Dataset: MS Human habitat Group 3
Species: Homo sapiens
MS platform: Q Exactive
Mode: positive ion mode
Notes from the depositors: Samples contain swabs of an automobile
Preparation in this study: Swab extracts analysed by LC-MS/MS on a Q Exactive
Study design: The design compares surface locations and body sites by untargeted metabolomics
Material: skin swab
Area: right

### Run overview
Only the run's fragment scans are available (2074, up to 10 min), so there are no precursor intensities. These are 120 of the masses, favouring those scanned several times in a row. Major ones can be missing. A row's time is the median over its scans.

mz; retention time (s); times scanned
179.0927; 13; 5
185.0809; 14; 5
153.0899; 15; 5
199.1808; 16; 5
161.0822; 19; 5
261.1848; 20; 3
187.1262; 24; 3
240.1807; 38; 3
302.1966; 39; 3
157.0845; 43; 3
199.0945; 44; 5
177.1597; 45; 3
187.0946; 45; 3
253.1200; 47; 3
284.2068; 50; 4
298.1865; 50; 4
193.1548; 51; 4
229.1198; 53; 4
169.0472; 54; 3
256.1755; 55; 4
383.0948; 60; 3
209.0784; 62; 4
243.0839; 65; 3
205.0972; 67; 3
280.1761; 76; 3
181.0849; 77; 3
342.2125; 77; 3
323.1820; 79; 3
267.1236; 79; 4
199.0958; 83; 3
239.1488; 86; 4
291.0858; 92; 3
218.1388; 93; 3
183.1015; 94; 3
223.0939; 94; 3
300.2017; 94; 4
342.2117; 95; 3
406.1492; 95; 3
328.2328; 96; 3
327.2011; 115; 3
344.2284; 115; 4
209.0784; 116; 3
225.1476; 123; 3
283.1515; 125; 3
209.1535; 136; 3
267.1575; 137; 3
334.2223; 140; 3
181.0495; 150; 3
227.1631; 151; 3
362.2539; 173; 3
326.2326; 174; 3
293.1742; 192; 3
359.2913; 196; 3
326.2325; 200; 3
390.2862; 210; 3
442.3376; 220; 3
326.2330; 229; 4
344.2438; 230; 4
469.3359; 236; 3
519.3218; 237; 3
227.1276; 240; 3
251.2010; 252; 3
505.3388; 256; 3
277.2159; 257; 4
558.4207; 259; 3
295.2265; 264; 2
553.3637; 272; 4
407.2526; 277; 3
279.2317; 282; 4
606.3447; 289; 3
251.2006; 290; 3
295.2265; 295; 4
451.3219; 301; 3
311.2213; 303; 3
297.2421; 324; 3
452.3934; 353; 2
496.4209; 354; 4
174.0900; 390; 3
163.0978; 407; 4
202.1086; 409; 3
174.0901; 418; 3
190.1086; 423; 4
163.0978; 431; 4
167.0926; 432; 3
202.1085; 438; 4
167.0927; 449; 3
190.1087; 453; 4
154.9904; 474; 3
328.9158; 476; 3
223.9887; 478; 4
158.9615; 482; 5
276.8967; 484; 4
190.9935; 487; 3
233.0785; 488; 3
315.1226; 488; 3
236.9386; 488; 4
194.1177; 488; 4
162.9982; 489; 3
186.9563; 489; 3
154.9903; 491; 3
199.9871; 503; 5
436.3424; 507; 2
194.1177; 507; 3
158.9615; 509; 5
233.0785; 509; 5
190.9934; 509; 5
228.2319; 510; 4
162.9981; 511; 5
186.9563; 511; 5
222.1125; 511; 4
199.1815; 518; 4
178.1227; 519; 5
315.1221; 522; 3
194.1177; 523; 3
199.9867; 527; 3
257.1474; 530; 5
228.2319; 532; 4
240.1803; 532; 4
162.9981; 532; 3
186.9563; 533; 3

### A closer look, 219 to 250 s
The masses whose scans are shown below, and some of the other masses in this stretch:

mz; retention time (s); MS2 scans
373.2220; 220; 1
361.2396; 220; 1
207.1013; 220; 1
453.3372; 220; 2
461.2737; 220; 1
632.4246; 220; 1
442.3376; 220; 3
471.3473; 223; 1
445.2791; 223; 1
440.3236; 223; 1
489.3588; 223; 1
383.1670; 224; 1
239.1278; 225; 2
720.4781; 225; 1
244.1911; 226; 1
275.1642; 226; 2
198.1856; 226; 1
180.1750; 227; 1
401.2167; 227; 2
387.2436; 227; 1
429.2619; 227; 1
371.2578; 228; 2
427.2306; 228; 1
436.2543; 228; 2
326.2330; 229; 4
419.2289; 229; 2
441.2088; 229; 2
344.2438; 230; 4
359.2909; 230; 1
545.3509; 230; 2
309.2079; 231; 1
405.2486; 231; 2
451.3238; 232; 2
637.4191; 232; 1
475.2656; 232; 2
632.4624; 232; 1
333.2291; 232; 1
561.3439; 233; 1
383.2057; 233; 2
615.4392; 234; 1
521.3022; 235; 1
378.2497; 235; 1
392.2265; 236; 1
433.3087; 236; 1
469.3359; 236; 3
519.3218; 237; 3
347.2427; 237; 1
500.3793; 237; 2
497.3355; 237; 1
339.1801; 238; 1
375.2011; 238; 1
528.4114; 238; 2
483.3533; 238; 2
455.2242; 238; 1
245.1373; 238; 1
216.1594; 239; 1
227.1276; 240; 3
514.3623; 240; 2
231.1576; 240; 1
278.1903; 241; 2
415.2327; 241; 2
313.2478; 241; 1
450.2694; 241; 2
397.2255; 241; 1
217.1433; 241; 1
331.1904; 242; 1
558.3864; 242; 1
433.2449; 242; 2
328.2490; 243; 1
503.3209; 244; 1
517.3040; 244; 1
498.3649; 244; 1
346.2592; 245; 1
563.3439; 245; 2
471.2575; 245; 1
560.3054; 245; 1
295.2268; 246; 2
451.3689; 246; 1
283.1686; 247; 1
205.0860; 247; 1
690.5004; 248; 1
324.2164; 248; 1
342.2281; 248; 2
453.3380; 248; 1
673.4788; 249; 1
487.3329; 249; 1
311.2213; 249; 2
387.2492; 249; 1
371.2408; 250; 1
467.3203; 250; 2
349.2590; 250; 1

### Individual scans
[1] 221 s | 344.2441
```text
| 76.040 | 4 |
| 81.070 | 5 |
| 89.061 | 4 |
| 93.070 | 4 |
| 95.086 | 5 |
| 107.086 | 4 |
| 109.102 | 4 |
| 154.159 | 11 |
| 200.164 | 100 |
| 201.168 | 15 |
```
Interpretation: Ion formula probably C18H34NO5+. A better scan would help confirm this.
Annotated peaks:
- 200.164 C11H22NO2+ loss of C7H12O3
- 154.159 C10H20N+ loss of C8H14O5
- 109.102 C8H13+
- 107.086 C8H11+
- 95.086 C7H11+
- 93.070 C7H9+
- 81.070 C6H9+

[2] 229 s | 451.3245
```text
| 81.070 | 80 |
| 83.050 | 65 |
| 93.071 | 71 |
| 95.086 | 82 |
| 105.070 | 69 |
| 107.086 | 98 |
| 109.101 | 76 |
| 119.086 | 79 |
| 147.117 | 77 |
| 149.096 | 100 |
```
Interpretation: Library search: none. No confident formula. By mass alone: 147.117 C11H15+, 119.086 C9H11+, 109.101 C8H13+, 107.086 C8H11+, 105.070 C8H9+, 95.086 C7H11+, 83.050 C5H7O+, 81.070 C6H9+.

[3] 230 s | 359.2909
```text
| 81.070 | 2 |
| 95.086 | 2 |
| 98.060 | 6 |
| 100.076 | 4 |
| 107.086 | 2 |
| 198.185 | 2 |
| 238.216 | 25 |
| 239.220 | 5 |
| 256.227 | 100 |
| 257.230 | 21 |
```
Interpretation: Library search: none. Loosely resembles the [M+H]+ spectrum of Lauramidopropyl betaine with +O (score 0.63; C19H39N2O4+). Tentative formulas, best first: C19H39N2O4+, score 0.33. By mass alone: 98.060 C5H8NO+.

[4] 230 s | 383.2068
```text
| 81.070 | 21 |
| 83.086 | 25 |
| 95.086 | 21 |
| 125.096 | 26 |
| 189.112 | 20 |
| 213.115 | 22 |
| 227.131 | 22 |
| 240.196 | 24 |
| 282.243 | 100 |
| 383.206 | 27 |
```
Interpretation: Ion formula probably C20H31O7+. This ion alone may not settle the call.

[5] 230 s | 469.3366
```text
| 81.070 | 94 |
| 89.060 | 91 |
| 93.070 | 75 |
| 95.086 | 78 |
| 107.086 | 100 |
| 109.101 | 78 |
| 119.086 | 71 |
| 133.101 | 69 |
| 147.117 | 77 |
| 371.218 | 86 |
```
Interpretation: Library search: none. Tentative formulas, best first: C23H49O9+, score 0.51. Top candidate: [M+H]+ of C23H48O9. If C23H49O9+: assigned product ions: 147.117 C11H15+, 119.086 C9H11+, 109.101 C8H13+, 107.086 C8H11+, 95.086 C7H11+, 93.070 C7H9+, 89.060 C4H9O2+, 81.070 C6H9+.

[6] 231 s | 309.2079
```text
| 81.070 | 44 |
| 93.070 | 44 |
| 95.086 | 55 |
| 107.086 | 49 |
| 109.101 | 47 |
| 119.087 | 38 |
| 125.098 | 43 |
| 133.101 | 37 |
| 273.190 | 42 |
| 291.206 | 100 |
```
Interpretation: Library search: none. No confident formula. By mass alone: 109.101 C8H13+, 107.086 C8H11+, 95.086 C7H11+, 93.070 C7H9+, 81.070 C6H9+.

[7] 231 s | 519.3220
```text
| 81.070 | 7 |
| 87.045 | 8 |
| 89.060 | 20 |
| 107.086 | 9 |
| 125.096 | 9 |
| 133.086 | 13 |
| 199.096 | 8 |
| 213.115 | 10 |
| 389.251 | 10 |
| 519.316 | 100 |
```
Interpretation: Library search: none. No confident formula. By mass alone: 107.086 C8H11+, 89.060 C4H9O2+, 87.045 C4H7O2+, 81.070 C6H9+. Commonly read as 89.060 (polyethylene glycol unit), though other structures fit.

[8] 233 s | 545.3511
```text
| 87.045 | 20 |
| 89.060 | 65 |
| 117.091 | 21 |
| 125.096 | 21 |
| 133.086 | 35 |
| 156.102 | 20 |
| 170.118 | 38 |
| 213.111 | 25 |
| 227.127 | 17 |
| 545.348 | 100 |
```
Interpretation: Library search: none. No confident formula. By mass alone: 117.091 C6H13O2+, 89.060 C4H9O2+, 87.045 C4H7O2+. Commonly read as 89.060 (polyethylene glycol unit), though other structures fit.

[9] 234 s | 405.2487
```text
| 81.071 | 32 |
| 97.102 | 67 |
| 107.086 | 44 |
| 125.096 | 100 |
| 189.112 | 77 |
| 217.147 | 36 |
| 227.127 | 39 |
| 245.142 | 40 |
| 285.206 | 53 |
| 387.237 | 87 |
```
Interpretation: Ion formula probably C20H37O8+.
Annotated peaks:
- 387.237 C20H35O7+ loss of H2O
- 285.206 C16H29O4+ loss of C4H8O4
- 227.127 C12H19O4+ loss of C8H18O4
- 189.112 C9H17O4+
- 125.096 C8H13O+
- 107.086 C8H11+
- 97.102 C7H13+
- 81.071 C6H9+

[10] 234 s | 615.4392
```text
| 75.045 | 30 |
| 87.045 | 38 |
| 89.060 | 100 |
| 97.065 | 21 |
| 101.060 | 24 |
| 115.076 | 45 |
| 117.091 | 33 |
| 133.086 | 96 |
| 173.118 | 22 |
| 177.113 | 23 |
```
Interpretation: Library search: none. No confident formula. By mass alone: 117.091 C6H13O2+, 115.076 C6H11O2+, 101.060 C5H9O2+, 97.065 C6H9O+, 89.060 C4H9O2+, 87.045 C4H7O2+, 75.045 C3H7O2+. Commonly read as 89.060 (polyethylene glycol unit), though other structures fit.

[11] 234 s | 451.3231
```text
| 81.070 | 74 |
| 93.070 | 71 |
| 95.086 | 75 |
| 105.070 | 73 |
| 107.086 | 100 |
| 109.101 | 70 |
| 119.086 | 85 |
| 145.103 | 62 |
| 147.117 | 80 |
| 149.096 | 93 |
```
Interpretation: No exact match. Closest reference: enoxolone, CC1(C(=O)O)CCC2(C)CCC3(C)C(=CC(=O)C4C5(C)CCC(O)C(C)(C)C5CCC43C)C2C1 ([M+H-H2O]+ 453.3363), shifted by -2.0157 (-H2). That gives C30H43O3+. Treat the relationship as a lead only.
Annotated peaks:
- 149.096 C10H13O+
- 147.117 C11H15+
- 119.086 C9H11+
- 109.101 C8H13+
- 107.086 C8H11+
- 105.070 C8H9+
- 95.086 C7H11+
- 93.070 C7H9+
- 81.070 C6H9+

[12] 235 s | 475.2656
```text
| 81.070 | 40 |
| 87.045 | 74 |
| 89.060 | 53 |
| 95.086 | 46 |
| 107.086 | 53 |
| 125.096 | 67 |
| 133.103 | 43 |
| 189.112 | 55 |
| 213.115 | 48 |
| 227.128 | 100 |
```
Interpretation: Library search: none. No confident formula. By mass alone: 125.096 C8H13O+, 107.086 C8H11+, 95.086 C7H11+, 89.060 C4H9O2+, 87.045 C4H7O2+, 81.070 C6H9+. Commonly read as 89.060 (polyethylene glycol unit), though other structures fit.

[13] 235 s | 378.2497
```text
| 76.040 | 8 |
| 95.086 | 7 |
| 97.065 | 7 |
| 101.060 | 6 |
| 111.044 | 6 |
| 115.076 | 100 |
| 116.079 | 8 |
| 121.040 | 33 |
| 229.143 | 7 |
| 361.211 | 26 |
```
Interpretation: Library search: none. No confident formula. By mass alone: 115.076 C6H11O2+, 111.044 C6H7O2+, 101.060 C5H9O2+, 97.065 C6H9O+, 95.086 C7H11+, 76.040 C2H6NO2+.

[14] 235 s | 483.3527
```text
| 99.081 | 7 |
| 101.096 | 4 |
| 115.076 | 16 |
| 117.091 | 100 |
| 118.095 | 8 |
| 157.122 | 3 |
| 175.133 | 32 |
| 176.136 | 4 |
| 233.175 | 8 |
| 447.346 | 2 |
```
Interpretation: Tentatively PPG (8), CC(O)COC(C)COC(C)COC(C)COC(C)COC(C)COC(C)COC(C)CO (C24H50O9, [M+H]+). Likely class: Organooxygen compounds.
Chance of each structure for C24H50O9 [M+H]+:
- PPG (8), CC(O)COC(C)COC(C)COC(C)COC(C)COC(C)COC(C)COC(C)CO 0.63
- CC(O)COC(C)COC(C)COC(C)COCC(C)OCC(C)OCC(C)OCC(C)O 0.06
- OCCCOCCCOCCCOCCCOCCCOCCCOCCCOCCCO 0.06
- other 0.25
Annotated peaks:
- 233.175 C12H25O4+
- 175.133 C9H19O3+
- 117.091 C6H13O2+
- 115.076 C6H11O2+
- 101.096 C6H13O+
- 99.081 C6H11O+

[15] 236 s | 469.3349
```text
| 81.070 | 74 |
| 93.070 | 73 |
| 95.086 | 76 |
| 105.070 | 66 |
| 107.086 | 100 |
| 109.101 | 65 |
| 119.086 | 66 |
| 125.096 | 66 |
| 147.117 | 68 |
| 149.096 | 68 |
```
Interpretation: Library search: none. No confident formula. By mass alone: 147.117 C11H15+, 119.086 C9H11+, 109.101 C8H13+, 107.086 C8H11+, 105.070 C8H9+, 95.086 C7H11+, 93.070 C7H9+, 81.070 C6H9+.

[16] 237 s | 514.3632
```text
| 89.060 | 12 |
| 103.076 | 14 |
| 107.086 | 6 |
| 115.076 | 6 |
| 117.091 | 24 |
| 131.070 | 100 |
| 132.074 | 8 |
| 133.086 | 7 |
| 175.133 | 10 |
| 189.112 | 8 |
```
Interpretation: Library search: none. Tentative formulas, best first: C30H48N3O4+, score 0.18. By mass alone: 117.091 C6H13O2+, 115.076 C6H11O2+, 107.086 C8H11+, 103.076 C5H11O2+, 89.060 C4H9O2+.

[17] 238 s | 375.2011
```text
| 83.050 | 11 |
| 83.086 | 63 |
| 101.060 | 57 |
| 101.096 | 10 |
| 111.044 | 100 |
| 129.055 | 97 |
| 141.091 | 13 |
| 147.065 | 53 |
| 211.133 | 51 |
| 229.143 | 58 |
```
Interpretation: Ion formula probably C18H31O8+.
Annotated peaks:
- 229.143 C12H21O4+ loss of C6H10O4
- 211.133 C12H19O3+ loss of C6H12O5
- 147.065 C6H11O4+
- 141.091 C8H13O2+
- 129.055 C6H9O3+
- 111.044 C6H7O2+
- 101.096 C6H13O+
- 101.060 C5H9O2+
- 83.086 C6H11+
- 83.050 C5H7O+

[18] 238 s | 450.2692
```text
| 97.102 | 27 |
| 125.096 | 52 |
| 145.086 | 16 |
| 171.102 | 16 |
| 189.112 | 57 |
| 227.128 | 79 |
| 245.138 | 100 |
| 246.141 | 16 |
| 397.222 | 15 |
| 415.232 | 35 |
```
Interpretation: Ion formula probably C21H40NO9+.
Annotated peaks:
- 415.232 C21H35O8+ loss of H2O + NH3
- 397.222 C21H33O7+ loss of 2 H2O + NH3
- 245.138 C12H21O5+
- 227.128 C12H19O4+
- 189.112 C9H17O4+
- 171.102 C9H15O3+
- 145.086 C7H13O3+
- 125.096 C8H13O+
- 97.102 C7H13+

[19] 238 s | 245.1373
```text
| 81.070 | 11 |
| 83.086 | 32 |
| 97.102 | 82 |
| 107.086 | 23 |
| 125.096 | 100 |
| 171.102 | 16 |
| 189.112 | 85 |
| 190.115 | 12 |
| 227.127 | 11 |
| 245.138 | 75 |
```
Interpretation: Ion formula C12H21O5+; adduct and structure open. May be an in-source fragment.
Annotated peaks:
- 245.138 C12H21O5+ precursor
- 189.112 C9H17O4+ loss of C3H4O
- 171.102 C9H15O3+ loss of C3H6O2
- 125.096 C8H13O+ loss of C4H8O4
- 107.086 C8H11+ loss of C4H10O5
- 97.102 C7H13+ loss of C5H8O5
- 83.086 C6H11+ loss of C6H10O5
- 81.070 C6H9+ loss of C6H12O5

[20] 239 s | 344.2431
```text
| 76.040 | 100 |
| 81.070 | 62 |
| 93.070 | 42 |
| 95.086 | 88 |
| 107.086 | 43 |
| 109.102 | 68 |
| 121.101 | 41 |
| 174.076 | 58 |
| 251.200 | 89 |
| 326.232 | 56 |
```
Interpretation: Likely formula C18H33NO5 ([M+H]+, ion C18H34NO5+). Likely class: Carboxylic acids and derivatives.
Chance of each structure for C18H33NO5 [M+H]+:
- O=C(O)CNC(=O)CCCCCCCCC(=O)CCCCCCO (in silico) 0.09
- 16-(carboxymethylamino)-16-oxohexadecanoic acid, O=C(O)CCCCCCCCCCCCCCC(=O)NCC(=O)O (in silico) 0.03
- other 0.88
Annotated peaks:
- 326.232 C18H32NO4+ loss of H2O
- 251.200 C16H27O2+ loss of C2H7NO3
- 174.076 C7H12NO4+ loss of C11H22O
- 121.101 C9H13+
- 109.102 C8H13+
- 107.086 C8H11+
- 95.086 C7H11+
- 93.070 C7H9+
- 81.070 C6H9+
- 76.040 C2H6NO2+

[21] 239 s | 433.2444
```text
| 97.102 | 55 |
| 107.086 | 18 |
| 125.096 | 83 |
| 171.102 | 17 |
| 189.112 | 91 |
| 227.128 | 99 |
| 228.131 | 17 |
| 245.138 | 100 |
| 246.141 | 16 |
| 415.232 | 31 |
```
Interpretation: Ion formula probably C21H37O9+.
Annotated peaks:
- 415.232 C21H35O8+ loss of H2O
- 245.138 C12H21O5+ loss of C9H16O4
- 227.128 C12H19O4+
- 189.112 C9H17O4+
- 171.102 C9H15O3+
- 125.096 C8H13O+
- 107.086 C8H11+
- 97.102 C7H13+

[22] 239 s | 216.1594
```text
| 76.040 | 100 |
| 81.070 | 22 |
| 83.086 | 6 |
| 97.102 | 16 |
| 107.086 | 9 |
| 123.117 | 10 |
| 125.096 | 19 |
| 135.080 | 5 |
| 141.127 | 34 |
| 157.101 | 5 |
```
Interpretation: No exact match. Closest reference: Capryloylglycine, CCCCCCCC(=O)NCC(=O)O ([M+H]+ 202.1438), shifted by +14.0157 (+CH2). That gives C11H21NO3 ([M+H]+). Most simply one more CH2 (methylated form or homolog), position undetermined. Treat the relationship as a lead only.
Annotated peaks:
- 141.127 C9H17O+ loss of C2H5NO2
- 135.080 C9H11O+
- 125.096 C8H13O+ loss of C3H9NO2
- 123.117 C9H15+ loss of C2H7NO3
- 107.086 C8H11+
- 97.102 C7H13+ loss of C4H9NO3
- 83.086 C6H11+ loss of C5H11NO3
- 81.070 C6H9+ loss of C5H13NO3
- 76.040 C2H6NO2+ loss of C9H16O

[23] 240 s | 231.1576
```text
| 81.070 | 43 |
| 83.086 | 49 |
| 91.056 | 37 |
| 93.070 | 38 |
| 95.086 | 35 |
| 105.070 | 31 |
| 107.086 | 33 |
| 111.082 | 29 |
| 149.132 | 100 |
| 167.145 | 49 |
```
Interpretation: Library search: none. No confident formula. By mass alone: 95.086 C7H11+.

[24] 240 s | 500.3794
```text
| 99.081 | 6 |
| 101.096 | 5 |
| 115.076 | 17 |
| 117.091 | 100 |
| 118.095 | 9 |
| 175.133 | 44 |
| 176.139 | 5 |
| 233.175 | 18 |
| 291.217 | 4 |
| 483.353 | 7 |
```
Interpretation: Elutes with scan 14, and together they fit one molecule, C24H50O9, as [M+H]+ there and [M+NH4]+ here. [M+NH4]+ of C24H50O9, probably PPG (8), CC(O)COC(C)COC(C)COC(C)COC(C)COC(C)COC(C)COC(C)CO. Likely class: Organooxygen compounds.
Chance of each structure for C24H50O9 [M+NH4]+:
- PPG (8), CC(O)COC(C)COC(C)COC(C)COC(C)COC(C)COC(C)COC(C)CO 0.77
- OCCCOCCCOCCCOCCCOCCCOCCCOCCCOCCCO 0.05
- CC(O)COC(C)COC(C)COC(C)COCC(C)OCC(C)OCC(C)OCC(C)O 0.04
- other 0.14
Annotated peaks:
- 483.353 C24H51O9+ loss of NH3
- 233.175 C12H25O4+
- 175.133 C9H19O3+
- 117.091 C6H13O2+
- 115.076 C6H11O2+
- 101.096 C6H13O+
- 99.081 C6H11O+

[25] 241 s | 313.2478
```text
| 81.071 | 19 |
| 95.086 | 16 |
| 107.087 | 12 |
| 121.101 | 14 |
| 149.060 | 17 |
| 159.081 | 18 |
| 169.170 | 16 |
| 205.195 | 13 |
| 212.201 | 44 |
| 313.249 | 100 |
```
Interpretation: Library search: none. Tentative formulas, best first: C17H33N2O3+, score 0.27. By mass alone: 169.170 C10H21N2+, 121.101 C9H13+, 95.086 C7H11+, 81.071 C6H9+.

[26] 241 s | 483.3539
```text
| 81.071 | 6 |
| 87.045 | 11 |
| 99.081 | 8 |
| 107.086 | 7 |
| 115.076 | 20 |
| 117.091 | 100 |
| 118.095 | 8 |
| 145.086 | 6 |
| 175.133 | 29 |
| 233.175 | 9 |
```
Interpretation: Appears at about the same time as scan 24, and together they fit one molecule, C24H50O9, as [M+NH4]+ there and [M+H]+ here. [M+H]+ of C24H50O9; probably PPG (8), CC(O)COC(C)COC(C)COC(C)COC(C)COC(C)COC(C)COC(C)CO or a near isomer. Likely class: Organooxygen compounds.
Chance of each structure for C24H50O9 [M+H]+:
- PPG (8), CC(O)COC(C)COC(C)COC(C)COC(C)COC(C)COC(C)COC(C)CO 0.32
- CC(O)COC(C)COC(C)COC(C)COCC(C)OCC(C)OCC(C)OCC(C)O 0.06
- other 0.62
Annotated peaks:
- 233.175 C12H25O4+
- 175.133 C9H19O3+
- 145.086 C7H13O3+
- 117.091 C6H13O2+
- 115.076 C6H11O2+
- 107.086 C8H11+
- 99.081 C6H11O+
- 87.045 C4H7O2+
- 81.071 C6H9+

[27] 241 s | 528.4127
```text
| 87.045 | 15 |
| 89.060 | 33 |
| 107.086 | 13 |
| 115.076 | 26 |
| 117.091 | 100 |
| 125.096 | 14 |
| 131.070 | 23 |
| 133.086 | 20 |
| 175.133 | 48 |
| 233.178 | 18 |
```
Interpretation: Likely formula C26H54O9 ([M+NH4]+, ion C26H58NO9+). Likely class: Organooxygen compounds. A better scan would help confirm this.
Chance of each structure for C26H54O9 [M+NH4]+:
- CCOCC(C)OCC(C)OCC(C)OCC(C)OCC(C)OCC(C)OCC(C)OCC(C)O 0.19
- CCOC(C)COC(C)COC(C)COC(C)COC(C)COC(C)COC(C)COC(C)CO 0.12
- other 0.69
Annotated peaks:
- 233.178 C15H23NO+•
- 175.133 C9H19O3+
- 131.070 C6H11O3+
- 125.096 C8H13O+
- 117.091 C6H13O2+
- 115.076 C6H11O2+
- 107.086 C8H11+
- 89.060 C4H9O2+
- 87.045 C4H7O2+

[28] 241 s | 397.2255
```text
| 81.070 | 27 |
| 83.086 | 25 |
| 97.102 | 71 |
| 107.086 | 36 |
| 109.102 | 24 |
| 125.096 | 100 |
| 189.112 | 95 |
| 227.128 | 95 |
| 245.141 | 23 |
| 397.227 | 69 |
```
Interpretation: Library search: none. No confident formula. By mass alone: 109.102 C8H13+, 107.086 C8H11+, 97.102 C7H13+, 83.086 C6H11+, 81.070 C6H9+.

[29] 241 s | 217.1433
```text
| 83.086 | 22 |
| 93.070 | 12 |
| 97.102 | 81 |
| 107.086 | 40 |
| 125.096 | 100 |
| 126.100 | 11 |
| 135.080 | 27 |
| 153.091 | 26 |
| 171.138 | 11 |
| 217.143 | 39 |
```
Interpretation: Tentatively the lipid MG 8:0;O (C11H22O5, [M+H-H2O]+).
Annotated peaks:
- 217.143 C11H21O4+ precursor
- 171.138 C10H19O2+ loss of CH2O2
- 153.091 C9H13O2+
- 135.080 C9H11O+
- 125.096 C8H13O+ loss of C3H8O3
- 107.086 C8H11+
- 97.102 C7H13+ loss of C4H8O4
- 93.070 C7H9+
- 83.086 C6H11+ loss of C5H10O4

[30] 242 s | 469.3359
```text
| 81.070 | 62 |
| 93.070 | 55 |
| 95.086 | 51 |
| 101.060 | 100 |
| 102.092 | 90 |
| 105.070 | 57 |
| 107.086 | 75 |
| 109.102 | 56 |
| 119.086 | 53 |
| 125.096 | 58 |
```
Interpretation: Ion formula probably C24H45N4O5+. This spectrum alone may not be enough to confirm it.
Annotated peaks:
- 125.096 C8H13O+
- 119.086 C9H11+
- 109.102 C8H13+
- 107.086 C8H11+
- 105.070 C8H9+
- 102.092 C5H12NO+
- 101.060 C5H9O2+
- 95.086 C7H11+
- 93.070 C7H9+
- 81.070 C6H9+

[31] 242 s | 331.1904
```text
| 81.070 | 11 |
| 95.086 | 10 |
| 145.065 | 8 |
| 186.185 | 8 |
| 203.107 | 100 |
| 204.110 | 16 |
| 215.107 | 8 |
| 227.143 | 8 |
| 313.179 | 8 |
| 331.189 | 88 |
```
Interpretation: Tentatively 15-Hydroxy-7-oxodehydroabietic acid, CC(C)(O)c1ccc2c(c1)C(=O)CC1C(C)(C(=O)O)CCCC21C (C20H26O4, [M+H]+).
Chance of each structure for C20H26O4 [M+H]+:
- 15-Hydroxy-7-oxodehydroabietic acid, CC(C)(O)c1ccc2c(c1)C(=O)CC1C(C)(C(=O)O)CCCC21C 0.58
- other 0.42
Annotated peaks:
- 331.189 C20H27O4+ precursor
- 227.143 C16H19O+ loss of C4H8O3
- 215.107 C14H15O2+ loss of C6H12O2
- 203.107 C13H15O2+ loss of C7H12O2
- 145.065 C10H9O+ loss of C10H18O3
- 95.086 C7H11+
- 81.070 C6H9+

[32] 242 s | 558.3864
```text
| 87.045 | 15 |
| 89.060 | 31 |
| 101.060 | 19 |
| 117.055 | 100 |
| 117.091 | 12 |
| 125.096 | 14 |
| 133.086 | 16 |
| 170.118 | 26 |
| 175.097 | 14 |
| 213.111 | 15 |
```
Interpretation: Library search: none. No confident formula. By mass alone: 117.091 C6H13O2+, 117.055 C5H9O3+, 101.060 C5H9O2+, 89.060 C4H9O2+, 87.045 C4H7O2+. Commonly read as 89.060 (polyethylene glycol unit), though other structures fit.

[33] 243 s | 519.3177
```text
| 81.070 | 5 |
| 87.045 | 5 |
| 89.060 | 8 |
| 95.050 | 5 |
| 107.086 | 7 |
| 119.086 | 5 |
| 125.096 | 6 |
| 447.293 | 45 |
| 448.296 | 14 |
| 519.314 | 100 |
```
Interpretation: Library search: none. No confident formula. By mass alone: 119.086 C9H11+, 107.086 C8H11+, 95.050 C6H7O+, 89.060 C4H9O2+, 87.045 C4H7O2+, 81.070 C6H9+. Commonly read as 89.060 (polyethylene glycol unit), though other structures fit.

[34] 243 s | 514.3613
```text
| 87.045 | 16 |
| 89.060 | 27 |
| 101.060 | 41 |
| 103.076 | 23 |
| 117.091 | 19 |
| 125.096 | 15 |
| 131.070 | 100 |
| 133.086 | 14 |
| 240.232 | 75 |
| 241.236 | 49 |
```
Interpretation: Ion formula probably C24H52NO10+.
Annotated peaks:
- 240.232 C15H30NO+
- 131.070 C6H11O3+
- 125.096 C8H13O+
- 117.091 C6H13O2+
- 103.076 C5H11O2+
- 101.060 C5H9O2+
- 89.060 C4H9O2+
- 87.045 C4H7O2+

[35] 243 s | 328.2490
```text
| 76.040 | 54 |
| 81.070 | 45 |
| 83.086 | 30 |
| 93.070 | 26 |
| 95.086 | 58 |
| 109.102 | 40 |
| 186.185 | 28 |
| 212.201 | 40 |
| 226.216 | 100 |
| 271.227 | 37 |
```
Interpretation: Likely formula C18H33NO4 ([M+H]+, ion C18H34NO4+).
Annotated peaks:
- 271.227 C16H31O3+ loss of C2H3NO
- 226.216 C14H28NO+ loss of C4H6O3
- 212.201 C13H26NO+ loss of C5H8O3
- 186.185 C11H24NO+ loss of C7H10O3
- 109.102 C8H13+
- 95.086 C7H11+
- 93.070 C7H9+
- 83.086 C6H11+
- 81.070 C6H9+
- 76.040 C2H6NO2+

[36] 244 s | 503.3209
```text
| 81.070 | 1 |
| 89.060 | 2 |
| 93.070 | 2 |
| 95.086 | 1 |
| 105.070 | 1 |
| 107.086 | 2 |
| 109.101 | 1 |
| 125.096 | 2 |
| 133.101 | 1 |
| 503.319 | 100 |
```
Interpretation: Ion formula probably C24H48NaO9+. This ion alone may not settle the call.
Annotated peaks:
- 503.319 C24H48NaO9+ precursor
- 125.096 C8H13O+
- 109.101 C8H13+
- 107.086 C8H11+
- 105.070 C8H9+
- 95.086 C7H11+
- 93.070 C7H9+
- 89.060 C4H9O2+
- 81.070 C6H9+

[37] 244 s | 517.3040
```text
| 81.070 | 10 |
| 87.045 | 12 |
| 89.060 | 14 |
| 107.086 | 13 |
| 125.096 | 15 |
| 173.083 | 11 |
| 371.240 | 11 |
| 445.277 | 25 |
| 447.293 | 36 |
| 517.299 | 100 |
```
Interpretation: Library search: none. No confident formula. By mass alone: 125.096 C8H13O+, 107.086 C8H11+, 89.060 C4H9O2+, 87.045 C4H7O2+, 81.070 C6H9+. Commonly read as 89.060 (polyethylene glycol unit), though other structures fit.

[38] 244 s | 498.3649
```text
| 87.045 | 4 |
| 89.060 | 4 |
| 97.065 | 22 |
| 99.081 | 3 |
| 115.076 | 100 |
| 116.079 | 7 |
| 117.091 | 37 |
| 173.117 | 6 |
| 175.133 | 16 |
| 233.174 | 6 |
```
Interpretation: Likely formula C24H48O9 ([M+NH4]+, ion C24H52NO9+).
Annotated peaks:
- 233.174 C12H25O4+
- 175.133 C9H19O3+
- 173.117 C9H17O3+
- 117.091 C6H13O2+
- 115.076 C6H11O2+
- 97.065 C6H9O+

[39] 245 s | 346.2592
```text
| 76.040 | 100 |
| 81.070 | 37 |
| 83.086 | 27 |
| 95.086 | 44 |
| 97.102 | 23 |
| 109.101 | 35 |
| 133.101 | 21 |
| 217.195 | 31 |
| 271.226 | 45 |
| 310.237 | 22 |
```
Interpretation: Likely formula C18H35NO5 ([M+H]+, ion C18H36NO5+). Likely class: Carboxylic acids and derivatives.
Annotated peaks:
- 310.237 C18H32NO3+ loss of 2 H2O
- 271.226 C16H31O3+ loss of C2H5NO2
- 217.195 C16H25+
- 109.101 C8H13+
- 97.102 C7H13+
- 95.086 C7H11+
- 83.086 C6H11+
- 81.070 C6H9+
- 76.040 C2H6NO2+

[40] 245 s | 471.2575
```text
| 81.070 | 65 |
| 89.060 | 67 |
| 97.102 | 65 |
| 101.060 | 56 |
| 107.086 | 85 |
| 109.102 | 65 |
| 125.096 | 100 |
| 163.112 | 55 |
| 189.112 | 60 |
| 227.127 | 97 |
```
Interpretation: Ion formula probably C24H39O9+.
Annotated peaks:
- 227.127 C12H19O4+
- 189.112 C9H17O4+
- 163.112 C11H15O+
- 125.096 C8H13O+
- 109.102 C8H13+
- 107.086 C8H11+
- 101.060 C5H9O2+
- 97.102 C7H13+
- 89.060 C4H9O2+
- 81.070 C6H9+

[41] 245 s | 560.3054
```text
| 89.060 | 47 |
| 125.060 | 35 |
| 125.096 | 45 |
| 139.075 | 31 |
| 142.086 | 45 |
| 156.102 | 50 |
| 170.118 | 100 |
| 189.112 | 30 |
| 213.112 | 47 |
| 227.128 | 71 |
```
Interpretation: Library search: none. Tentative formulas, best first: C27H46NO11+, score 0.58. If C27H46NO11+: fragment formulas: 227.128 C12H19O4+, 213.112 C11H17O4+, 189.112 C9H17O4+, 170.118 C9H16NO2+, 156.102 C8H14NO2+, 139.075 C8H11O2+, 125.096 C8H13O+, 125.060 C7H9O2+, 89.060 C4H9O2+.

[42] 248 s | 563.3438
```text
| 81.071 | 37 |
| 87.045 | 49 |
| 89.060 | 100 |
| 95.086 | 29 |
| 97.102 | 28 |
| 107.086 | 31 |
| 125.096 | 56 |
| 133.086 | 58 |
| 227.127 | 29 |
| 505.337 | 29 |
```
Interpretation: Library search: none. Tentative formulas, best first: C29H47N4O7+, score 0.20. By mass alone: 107.086 C8H11+, 97.102 C7H13+, 95.086 C7H11+, 89.060 C4H9O2+, 87.045 C4H7O2+, 81.071 C6H9+. Commonly read as 89.060 (polyethylene glycol unit), though other structures fit.

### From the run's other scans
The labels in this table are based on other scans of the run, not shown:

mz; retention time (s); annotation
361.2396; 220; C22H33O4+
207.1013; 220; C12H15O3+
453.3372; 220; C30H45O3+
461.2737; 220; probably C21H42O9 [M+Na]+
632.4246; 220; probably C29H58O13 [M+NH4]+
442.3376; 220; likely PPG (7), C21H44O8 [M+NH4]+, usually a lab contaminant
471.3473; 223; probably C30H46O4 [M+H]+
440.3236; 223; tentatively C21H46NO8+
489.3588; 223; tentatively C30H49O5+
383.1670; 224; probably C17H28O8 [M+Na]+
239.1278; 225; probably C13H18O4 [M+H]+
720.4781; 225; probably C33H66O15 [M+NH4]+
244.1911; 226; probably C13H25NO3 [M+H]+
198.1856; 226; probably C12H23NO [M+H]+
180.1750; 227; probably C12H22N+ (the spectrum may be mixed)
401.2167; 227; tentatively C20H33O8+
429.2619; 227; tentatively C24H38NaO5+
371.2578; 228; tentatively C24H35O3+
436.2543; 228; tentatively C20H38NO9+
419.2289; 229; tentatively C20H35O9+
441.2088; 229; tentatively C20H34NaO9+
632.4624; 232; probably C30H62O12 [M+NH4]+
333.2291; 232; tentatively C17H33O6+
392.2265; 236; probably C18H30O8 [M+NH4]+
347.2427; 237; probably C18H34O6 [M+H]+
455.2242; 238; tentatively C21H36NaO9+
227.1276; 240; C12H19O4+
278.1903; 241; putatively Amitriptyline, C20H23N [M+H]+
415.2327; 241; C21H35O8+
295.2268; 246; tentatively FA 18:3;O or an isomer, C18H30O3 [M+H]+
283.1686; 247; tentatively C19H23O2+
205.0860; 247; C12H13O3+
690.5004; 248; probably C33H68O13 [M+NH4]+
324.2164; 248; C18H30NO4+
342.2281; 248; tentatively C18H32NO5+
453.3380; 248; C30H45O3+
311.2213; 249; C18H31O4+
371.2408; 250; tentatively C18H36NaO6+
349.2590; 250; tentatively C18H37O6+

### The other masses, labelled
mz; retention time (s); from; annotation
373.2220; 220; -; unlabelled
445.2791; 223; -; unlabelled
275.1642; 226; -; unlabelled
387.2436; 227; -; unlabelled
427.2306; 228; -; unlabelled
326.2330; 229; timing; probably [M+H-H2O]+ of the molecule that gives 344.2438 (C18H33NO5)
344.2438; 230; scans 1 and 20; probably C18H33NO5 [M+H]+
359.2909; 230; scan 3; unlabelled
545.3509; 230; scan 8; unlabelled
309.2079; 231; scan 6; unlabelled
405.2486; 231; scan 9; tentatively C20H37O8+
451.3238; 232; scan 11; C30H43O3+
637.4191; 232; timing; probably [M+Na]+ of the molecule that gives 632.4624 (C30H62O12)
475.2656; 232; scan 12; unlabelled
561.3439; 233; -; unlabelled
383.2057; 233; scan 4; tentatively C20H31O7+
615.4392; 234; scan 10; unlabelled
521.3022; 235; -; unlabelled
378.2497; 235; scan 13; unlabelled
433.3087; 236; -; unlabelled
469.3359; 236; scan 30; tentatively C24H45N4O5+
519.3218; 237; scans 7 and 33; unlabelled
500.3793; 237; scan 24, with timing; probably [M+NH4]+ of the molecule that gives 483.3533 (likely PPG (8) or an isomer), usually a lab contaminant
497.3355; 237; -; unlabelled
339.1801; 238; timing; probably [M+H-2H2O]+ of the molecule that gives 392.2265 (C18H30O8)
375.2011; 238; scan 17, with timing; probably [M+H]+ of the molecule that gives 392.2265 (C18H30O8)
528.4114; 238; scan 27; probably C26H54O9 [M+NH4]+
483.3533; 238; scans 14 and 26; likely PPG (8) or an isomer, C24H50O9 [M+H]+, usually a lab contaminant
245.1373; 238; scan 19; C12H21O5+
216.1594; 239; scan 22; probably C11H21NO3 [M+H]+
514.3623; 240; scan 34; tentatively C24H52NO10+
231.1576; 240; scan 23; unlabelled
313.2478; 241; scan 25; unlabelled
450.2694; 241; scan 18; tentatively C21H40NO9+
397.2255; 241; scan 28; unlabelled
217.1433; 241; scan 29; tentatively MG 8:0;O, C11H22O5 [M+H-H2O]+
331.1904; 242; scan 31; tentatively 15-Hydroxy-7-oxodehydroabietic acid, C20H26O4 [M+H]+
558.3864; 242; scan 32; unlabelled
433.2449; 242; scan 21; tentatively C21H37O9+
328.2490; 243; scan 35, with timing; probably [M+H-H2O]+ of the molecule that gives 346.2592 (C18H35NO5)
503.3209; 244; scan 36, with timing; probably [M+Na]+ of the molecule that gives 498.3649 (C24H48O9)
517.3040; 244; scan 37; unlabelled
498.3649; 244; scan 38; probably C24H48O9 [M+NH4]+
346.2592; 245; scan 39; probably C18H35NO5 [M+H]+
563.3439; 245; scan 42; unlabelled
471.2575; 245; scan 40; tentatively C24H39O9+
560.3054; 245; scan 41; unlabelled
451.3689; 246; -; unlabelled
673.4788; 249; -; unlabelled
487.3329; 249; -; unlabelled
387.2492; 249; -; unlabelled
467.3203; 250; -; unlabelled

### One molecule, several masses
- At 230 s, 2 masses probably come from one molecule, C18H33NO5: 344.2438 [M+H]+ and 326.2330 [M+H-H2O]+.
- At 232 s, 2 masses probably come from one molecule, C30H62O12: 632.4624 [M+NH4]+ and 637.4191 [M+Na]+.
- At 236 s, 3 masses probably come from one molecule, C18H30O8: 392.2265 [M+NH4]+, 375.2011 [M+H]+ and 339.1801 [M+H-2H2O]+.
- At 238 s, 2 masses probably come from one molecule, likely PPG (8) or an isomer (C24H50O9), usually a lab contaminant: 483.3533 [M+H]+ and 500.3793 [M+NH4]+.
- At 244 s, 2 masses probably come from one molecule, C24H48O9: 498.3649 [M+NH4]+ and 503.3209 [M+Na]+.
- At 245 s, 2 masses probably come from one molecule, C18H35NO5: 346.2592 [M+H]+ and 328.2490 [M+H-H2O]+.